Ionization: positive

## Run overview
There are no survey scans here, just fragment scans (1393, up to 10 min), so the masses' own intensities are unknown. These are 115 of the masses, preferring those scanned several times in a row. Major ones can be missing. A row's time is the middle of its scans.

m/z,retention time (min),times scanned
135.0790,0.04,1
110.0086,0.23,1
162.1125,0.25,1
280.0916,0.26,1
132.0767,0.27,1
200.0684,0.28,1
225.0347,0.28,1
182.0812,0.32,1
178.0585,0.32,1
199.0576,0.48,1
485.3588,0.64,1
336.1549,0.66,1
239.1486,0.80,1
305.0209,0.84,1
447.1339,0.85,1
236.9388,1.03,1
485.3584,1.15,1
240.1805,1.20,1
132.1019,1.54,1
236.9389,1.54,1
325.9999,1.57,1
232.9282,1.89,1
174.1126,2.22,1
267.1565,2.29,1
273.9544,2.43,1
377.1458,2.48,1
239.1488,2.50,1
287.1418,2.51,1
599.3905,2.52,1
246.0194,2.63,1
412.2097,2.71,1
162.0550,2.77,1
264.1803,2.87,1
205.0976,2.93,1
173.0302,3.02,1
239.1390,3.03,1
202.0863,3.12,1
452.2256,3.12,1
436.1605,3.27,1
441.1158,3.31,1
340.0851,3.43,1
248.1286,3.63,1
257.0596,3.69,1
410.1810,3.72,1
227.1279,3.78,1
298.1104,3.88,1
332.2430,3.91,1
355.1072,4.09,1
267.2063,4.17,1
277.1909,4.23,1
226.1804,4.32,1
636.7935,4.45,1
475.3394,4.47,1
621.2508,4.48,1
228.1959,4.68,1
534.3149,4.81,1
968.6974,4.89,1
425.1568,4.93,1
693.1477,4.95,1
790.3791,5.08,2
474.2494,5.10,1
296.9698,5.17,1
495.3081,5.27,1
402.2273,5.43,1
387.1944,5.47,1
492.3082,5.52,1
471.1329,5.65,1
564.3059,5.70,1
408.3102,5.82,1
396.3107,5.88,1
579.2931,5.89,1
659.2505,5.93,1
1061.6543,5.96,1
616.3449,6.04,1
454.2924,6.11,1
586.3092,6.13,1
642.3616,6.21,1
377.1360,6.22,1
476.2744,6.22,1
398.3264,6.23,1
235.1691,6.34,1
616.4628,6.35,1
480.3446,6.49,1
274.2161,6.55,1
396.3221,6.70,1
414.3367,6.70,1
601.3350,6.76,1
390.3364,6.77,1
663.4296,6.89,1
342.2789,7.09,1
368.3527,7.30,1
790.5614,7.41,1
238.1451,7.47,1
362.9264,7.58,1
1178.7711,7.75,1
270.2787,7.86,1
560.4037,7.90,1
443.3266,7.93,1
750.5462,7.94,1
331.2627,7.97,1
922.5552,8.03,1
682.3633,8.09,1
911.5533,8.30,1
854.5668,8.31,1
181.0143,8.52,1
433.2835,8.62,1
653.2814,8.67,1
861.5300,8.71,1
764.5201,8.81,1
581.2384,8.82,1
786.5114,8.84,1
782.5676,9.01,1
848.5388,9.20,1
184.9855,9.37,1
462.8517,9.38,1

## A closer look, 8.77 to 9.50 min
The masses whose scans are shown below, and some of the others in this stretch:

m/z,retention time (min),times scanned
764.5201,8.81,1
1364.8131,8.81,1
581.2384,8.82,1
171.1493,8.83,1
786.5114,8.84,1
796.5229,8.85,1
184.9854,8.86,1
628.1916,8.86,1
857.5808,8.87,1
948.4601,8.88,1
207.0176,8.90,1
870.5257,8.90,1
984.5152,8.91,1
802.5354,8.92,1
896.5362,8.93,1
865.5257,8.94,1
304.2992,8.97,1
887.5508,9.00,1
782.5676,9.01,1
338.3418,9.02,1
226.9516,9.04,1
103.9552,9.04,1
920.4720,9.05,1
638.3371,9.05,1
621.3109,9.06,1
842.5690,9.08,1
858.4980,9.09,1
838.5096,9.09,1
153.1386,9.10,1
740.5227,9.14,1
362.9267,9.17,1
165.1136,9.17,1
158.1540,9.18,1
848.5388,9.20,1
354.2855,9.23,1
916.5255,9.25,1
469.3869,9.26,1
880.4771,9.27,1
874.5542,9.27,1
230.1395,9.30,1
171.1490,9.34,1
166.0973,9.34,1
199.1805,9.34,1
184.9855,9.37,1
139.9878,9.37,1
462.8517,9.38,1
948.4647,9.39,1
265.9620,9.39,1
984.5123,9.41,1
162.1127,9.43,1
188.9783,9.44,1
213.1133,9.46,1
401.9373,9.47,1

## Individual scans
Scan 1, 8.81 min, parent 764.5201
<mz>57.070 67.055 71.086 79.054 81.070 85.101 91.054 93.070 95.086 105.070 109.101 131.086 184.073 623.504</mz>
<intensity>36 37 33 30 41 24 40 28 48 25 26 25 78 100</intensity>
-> Ion formula C43H75NO8P+; adduct and structure open. Likely class: Glycerophospholipids.
Assigned peaks: 57.070 C4H9+; 67.055 C5H7+; 71.086 C5H11+; 79.054 C6H7+; 81.070 C6H9+; 85.101 C6H13+; 91.054 C7H7+; 93.070 C7H9+; 95.086 C7H11+; 105.070 C8H9+; 109.101 C8H13+; 131.086 C10H11+; 184.073 C5H15NO4P+; 623.504 C41H67O4+

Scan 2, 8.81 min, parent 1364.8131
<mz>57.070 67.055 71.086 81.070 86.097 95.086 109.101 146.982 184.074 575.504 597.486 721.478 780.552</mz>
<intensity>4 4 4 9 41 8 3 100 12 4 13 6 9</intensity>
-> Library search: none. Formula: undetermined. By mass alone: 95.086 C7H11+, 86.097 C5H12N+, 81.070 C6H9+.

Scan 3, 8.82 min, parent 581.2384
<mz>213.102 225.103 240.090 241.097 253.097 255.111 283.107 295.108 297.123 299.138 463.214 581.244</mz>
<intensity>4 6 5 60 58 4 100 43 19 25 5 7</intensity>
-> Best ion formula, uncertain: C33H33N4O6+.
Assigned peaks: 225.103 C14H13N2O+; 241.097 C14H13N2O2+; 253.097 C15H13N2O2+; 283.107 C16H15N2O3+; 295.108 C17H15N2O3+; 297.123 C17H17N2O3+; 299.138 C17H19N2O3+; 581.244 C33H33N4O6+ precursor

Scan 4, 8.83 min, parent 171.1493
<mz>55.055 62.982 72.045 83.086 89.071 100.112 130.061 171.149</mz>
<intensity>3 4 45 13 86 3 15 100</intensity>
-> Ion C9H19N2O+, likely [M+H]+ of C9H18N2O; structure open.
Assigned peaks: 72.045 C3H6NO+ loss of C6H13N; 83.086 C6H11+ loss of C3H8N2O; 89.071 C3H9N2O+ loss of C6H10; 171.149 C9H19N2O+ precursor

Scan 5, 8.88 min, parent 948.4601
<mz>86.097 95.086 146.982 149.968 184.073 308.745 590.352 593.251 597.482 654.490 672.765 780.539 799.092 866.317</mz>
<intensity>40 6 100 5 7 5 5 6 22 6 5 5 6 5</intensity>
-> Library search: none. Formula: undetermined. By mass alone: 95.086 C7H11+, 86.097 C5H12N+.

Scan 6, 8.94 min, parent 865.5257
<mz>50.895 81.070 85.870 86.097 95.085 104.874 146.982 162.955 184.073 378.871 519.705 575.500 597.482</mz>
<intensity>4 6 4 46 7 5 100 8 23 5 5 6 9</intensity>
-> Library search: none. Formula: undetermined. By mass alone: 95.085 C7H11+, 86.097 C5H12N+, 81.070 C6H9+.

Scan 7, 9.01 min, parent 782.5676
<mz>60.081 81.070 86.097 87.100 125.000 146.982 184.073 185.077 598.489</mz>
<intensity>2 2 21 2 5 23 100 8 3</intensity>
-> Ion formula C42H82NNaO8P+; adduct and structure open. Likely class: Glycerophospholipids.
Assigned peaks: 86.097 C5H12N+; 146.982 C2H5NaO4P+

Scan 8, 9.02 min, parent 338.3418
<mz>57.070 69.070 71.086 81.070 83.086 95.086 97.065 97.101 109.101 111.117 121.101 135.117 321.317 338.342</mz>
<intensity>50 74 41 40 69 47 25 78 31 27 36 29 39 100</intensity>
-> FA 22:1 amide, C22H43NO, [M+H]+ (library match). (fatty acid amide).
Assigned peaks: 57.070 C4H9+; 69.070 C5H9+; 71.086 C5H11+; 81.070 C6H9+; 83.086 C6H11+; 95.086 C7H11+; 97.065 C6H9O+; 97.101 C7H13+; 109.101 C8H13+; 111.117 C8H15+; 121.101 C9H13+; 135.117 C10H15+; 338.342 C22H44NO+ precursor

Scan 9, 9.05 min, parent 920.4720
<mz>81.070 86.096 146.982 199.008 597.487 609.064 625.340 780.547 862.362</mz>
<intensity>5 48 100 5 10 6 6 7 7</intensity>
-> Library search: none. Formula: undetermined. By mass alone: 86.096 C5H12N+, 81.070 C6H9+. Commonly read as 86.096 (leucine or isoleucine immonium), though other structures fit.

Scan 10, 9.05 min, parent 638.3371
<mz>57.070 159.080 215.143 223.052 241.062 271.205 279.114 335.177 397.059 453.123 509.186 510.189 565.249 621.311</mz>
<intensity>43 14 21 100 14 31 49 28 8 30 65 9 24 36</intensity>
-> Tentatively CC(C)(C)c1ccc(OP2OCC3(CO2)COP(=O)(Oc2ccc(C(C)(C)C)cc2C(C)(C)C)OC3)c(C(C)(C)C)c1 (C33H50O7P2, [M+NH4]+).
Assigned peaks: 57.070 C4H9+; 159.080 C11H11O+; 215.143 C15H19O+; 223.052 C11H12O3P+; 241.062 C11H14O4P+; 271.205 C19H27O+; 279.114 C15H20O3P+; 335.177 C19H28O3P+; 397.059 C17H19O7P2+; 453.123 C21H27O7P2+; 509.186 C25H35O7P2+; 565.249 C29H43O7P2+ loss of C4H11N; 621.311 C33H51O7P2+ loss of NH3
Structure candidates for C33H50O7P2 [M+NH4]+, most likely first: CC(C)(C)c1ccc(OP2OCC3(CO2)COP(=O)(Oc2ccc(C(C)(C)C)cc2C(C)(C)C)OC3)c(C(C)(C)C)c1 0.55; none of these 0.45

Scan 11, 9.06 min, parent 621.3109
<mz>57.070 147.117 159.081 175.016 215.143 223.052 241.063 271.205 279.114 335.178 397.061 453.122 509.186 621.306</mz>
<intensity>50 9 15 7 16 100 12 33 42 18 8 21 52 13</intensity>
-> Elutes with scan 10, and together they fit one molecule, C33H50O7P2, as [M+NH4]+ there and [M+H]+ here. That would make the ion C33H51O7P2+.
Assigned peaks: 57.070 C4H9+; 147.117 C11H15+; 159.081 C11H11O+; 175.016 C6H8O4P+; 215.143 C15H19O+; 223.052 C11H12O3P+; 241.063 C11H14O4P+; 271.205 C19H27O+; 279.114 C15H20O3P+; 453.122 C21H27O7P2+; 509.186 C25H35O7P2+; 621.306 C33H51O7P2+ precursor

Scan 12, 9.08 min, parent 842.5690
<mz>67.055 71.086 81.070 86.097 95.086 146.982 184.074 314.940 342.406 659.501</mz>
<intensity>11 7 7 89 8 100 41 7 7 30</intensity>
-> Ion C47H82NNaO8P+, likely [M+Na]+ of C47H82NO8P; structure open. Likely class: Glycerophospholipids.
Assigned peaks: 67.055 C5H7+; 71.086 C5H11+; 81.070 C6H9+; 86.097 C5H12N+; 95.086 C7H11+; 146.982 C2H5NaO4P+

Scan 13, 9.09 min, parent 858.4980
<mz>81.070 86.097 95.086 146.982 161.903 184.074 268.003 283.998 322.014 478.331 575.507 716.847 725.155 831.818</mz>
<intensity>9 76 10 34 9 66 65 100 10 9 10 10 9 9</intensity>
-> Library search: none. Formula: undetermined. By mass alone: 95.086 C7H11+, 86.097 C5H12N+, 81.070 C6H9+.

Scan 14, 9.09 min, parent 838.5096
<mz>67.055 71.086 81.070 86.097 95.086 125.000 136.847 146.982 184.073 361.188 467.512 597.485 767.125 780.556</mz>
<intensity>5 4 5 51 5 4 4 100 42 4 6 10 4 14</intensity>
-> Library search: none. Formula: undetermined. By mass alone: 86.097 C5H12N+, 81.070 C6H9+.

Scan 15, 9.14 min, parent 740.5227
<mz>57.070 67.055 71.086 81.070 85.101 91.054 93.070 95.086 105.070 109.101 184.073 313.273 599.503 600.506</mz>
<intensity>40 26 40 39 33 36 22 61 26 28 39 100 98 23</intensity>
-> Ion formula C41H75NO8P+; adduct and structure open. Likely class: Glycerophospholipids.
Assigned peaks: 57.070 C4H9+; 67.055 C5H7+; 71.086 C5H11+; 81.070 C6H9+; 85.101 C6H13+; 91.054 C7H7+; 93.070 C7H9+; 95.086 C7H11+; 105.070 C8H9+; 109.101 C8H13+; 184.073 C5H15NO4P+; 313.273 C19H37O3+; 599.503 C39H67O4+

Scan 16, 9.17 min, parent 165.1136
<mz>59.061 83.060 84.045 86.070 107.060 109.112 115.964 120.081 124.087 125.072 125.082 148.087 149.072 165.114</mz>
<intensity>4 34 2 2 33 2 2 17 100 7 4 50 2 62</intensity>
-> Ion formula C8H13N4+; adduct and structure open.
Assigned peaks: 59.061 C2H7N2+; 83.060 C4H7N2+ loss of C4H6N2; 107.060 C6H7N2+ loss of C2H6N2; 124.087 C6H10N3+ loss of C2H3N; 125.082 C5H9N4+ loss of C3H4; 148.087 C8H10N3+ loss of NH3; 165.114 C8H13N4+ precursor

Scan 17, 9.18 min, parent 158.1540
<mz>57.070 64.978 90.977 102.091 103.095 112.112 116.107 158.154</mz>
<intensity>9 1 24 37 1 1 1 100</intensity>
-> Ion C9H20NO+, likely [M+H]+ of C9H19NO; structure open.
Assigned peaks: 57.070 C4H9+; 102.091 C5H12NO+ loss of C4H8; 158.154 C9H20NO+ precursor

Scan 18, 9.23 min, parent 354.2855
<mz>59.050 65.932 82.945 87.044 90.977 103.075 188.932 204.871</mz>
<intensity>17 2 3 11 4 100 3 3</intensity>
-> Ion C17H40NO6+, likely [M+NH4]+ of C17H36O6; structure open. Likely class: Organooxygen compounds.
Assigned peaks: 59.050 C3H7O+; 87.044 C4H7O2+; 103.075 C5H11O2+
Structure candidates for C17H36O6 [M+NH4]+, most likely first: CCCCOCCOCCOCOCCOCCOCCCC 0.24; none of these 0.76

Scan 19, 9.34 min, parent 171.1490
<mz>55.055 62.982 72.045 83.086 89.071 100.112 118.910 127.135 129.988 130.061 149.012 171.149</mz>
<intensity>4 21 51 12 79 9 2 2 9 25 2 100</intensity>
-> Ion C9H19N2O+, likely [M+H]+ of C9H18N2O; structure open.
Assigned peaks: 55.055 C4H7+; 72.045 C3H6NO+ loss of C6H13N; 83.086 C6H11+ loss of C3H8N2O; 89.071 C3H9N2O+ loss of C6H10; 100.112 C6H14N+ loss of C3H5NO; 171.149 C9H19N2O+ precursor

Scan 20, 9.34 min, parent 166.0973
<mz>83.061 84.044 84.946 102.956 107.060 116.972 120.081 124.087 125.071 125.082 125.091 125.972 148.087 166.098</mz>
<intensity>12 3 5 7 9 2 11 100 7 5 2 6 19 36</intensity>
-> Ion C8H12N3O+, likely [M+H]+ of C8H11N3O; structure open.
Assigned peaks: 83.061 C4H7N2+ loss of C4H5NO; 107.060 C6H7N2+ loss of C2H5NO; 124.087 C6H10N3+ loss of C2H2O; 125.071 C6H9N2O+ loss of C2H3N; 148.087 C8H10N3+ loss of H2O; 166.098 C8H12N3O+ precursor

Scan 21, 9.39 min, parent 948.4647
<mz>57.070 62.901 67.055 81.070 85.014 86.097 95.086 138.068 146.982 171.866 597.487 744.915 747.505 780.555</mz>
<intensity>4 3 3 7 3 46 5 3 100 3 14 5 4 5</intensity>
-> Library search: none. Formula: undetermined. By mass alone: 95.086 C7H11+, 86.097 C5H12N+, 81.070 C6H9+. Commonly read as 86.097 (leucine or isoleucine immonium), though other structures fit.

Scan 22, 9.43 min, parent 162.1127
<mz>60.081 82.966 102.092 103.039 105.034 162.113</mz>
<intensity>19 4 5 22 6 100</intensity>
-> Ion formula C7H16NO3+; adduct and structure open.
Assigned peaks: 60.081 C3H10N+; 102.092 C5H12NO+ loss of C2H4O2; 103.039 C4H7O3+ loss of C3H9N; 162.113 C7H16NO3+ precursor

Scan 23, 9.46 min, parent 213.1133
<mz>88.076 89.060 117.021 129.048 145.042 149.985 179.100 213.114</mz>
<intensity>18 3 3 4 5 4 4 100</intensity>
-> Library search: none. Formula: undetermined. By mass alone: 89.060 C4H9O2+, 88.076 C4H10NO+. Commonly read as 89.060 (polyethylene glycol unit), though other structures fit.

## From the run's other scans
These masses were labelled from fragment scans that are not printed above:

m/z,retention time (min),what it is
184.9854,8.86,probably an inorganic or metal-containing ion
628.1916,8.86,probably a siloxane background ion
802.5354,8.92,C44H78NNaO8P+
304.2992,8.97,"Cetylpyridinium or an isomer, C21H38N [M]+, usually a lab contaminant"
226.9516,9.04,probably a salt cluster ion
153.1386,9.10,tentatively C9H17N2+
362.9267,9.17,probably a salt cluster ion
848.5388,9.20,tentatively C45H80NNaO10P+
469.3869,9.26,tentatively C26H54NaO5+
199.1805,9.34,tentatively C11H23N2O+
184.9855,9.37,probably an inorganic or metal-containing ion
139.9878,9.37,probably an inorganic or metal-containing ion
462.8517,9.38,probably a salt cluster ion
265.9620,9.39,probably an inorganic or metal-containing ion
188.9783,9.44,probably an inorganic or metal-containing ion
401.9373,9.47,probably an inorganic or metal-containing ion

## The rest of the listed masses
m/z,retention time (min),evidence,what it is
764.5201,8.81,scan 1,C43H75NO8P+
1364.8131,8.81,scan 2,no label
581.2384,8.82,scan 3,tentatively C33H33N4O6+
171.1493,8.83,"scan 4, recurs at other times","probably C9H18N2O [M+H]+ (perhaps background, or a peak's tail)"
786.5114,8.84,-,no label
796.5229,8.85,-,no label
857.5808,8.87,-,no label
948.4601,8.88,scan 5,no label
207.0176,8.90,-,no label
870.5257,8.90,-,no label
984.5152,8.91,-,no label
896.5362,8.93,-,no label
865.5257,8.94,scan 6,no label
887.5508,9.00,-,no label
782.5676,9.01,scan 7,C42H82NNaO8P+
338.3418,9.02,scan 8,"putatively FA 22:1 amide, C22H43NO [M+H]+, usually a lab contaminant"
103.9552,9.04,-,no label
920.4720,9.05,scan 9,no label
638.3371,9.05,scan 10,"tentatively CC(C)(C)c1ccc(OP2OCC3(CO2)COP(=O)(Oc2ccc(C(C)(C)C)cc2C(C)(C)C)OC3)c(C(C)(C)C)c1, C33H50O7P2 [M+NH4]+, usually a lab contaminant"
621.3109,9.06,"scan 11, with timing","probably [M+H]+ of the molecule that gives 638.3371 (C33H50O7P2), usually a lab contaminant"
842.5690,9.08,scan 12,probably C47H82NO8P [M+Na]+
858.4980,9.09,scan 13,no label
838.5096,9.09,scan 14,no label
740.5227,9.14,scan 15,C41H75NO8P+
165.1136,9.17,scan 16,C8H13N4+
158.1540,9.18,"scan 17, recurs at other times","probably C9H19NO [M+H]+ (perhaps background, or a peak's tail)"
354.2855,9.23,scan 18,probably C17H36O6 [M+NH4]+
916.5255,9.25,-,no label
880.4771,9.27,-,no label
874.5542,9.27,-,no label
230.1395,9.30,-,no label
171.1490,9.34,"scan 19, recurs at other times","probably C9H18N2O [M+H]+ (perhaps background, or a peak's tail)"
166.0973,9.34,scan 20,probably C8H11N3O [M+H]+
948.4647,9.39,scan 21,no label
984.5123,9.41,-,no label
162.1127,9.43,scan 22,C7H16NO3+
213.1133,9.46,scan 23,no label

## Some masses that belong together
- At 9.05 min, 2 masses probably come from one molecule, tentatively CC(C)(C)c1ccc(OP2OCC3(CO2)COP(=O)(Oc2ccc(C(C)(C)C)cc2C(C)(C)C)OC3)c(C(C)(C)C)c1 (C33H50O7P2), usually a lab contaminant: 638.3371 [M+NH4]+ and 621.3109 [M+H]+.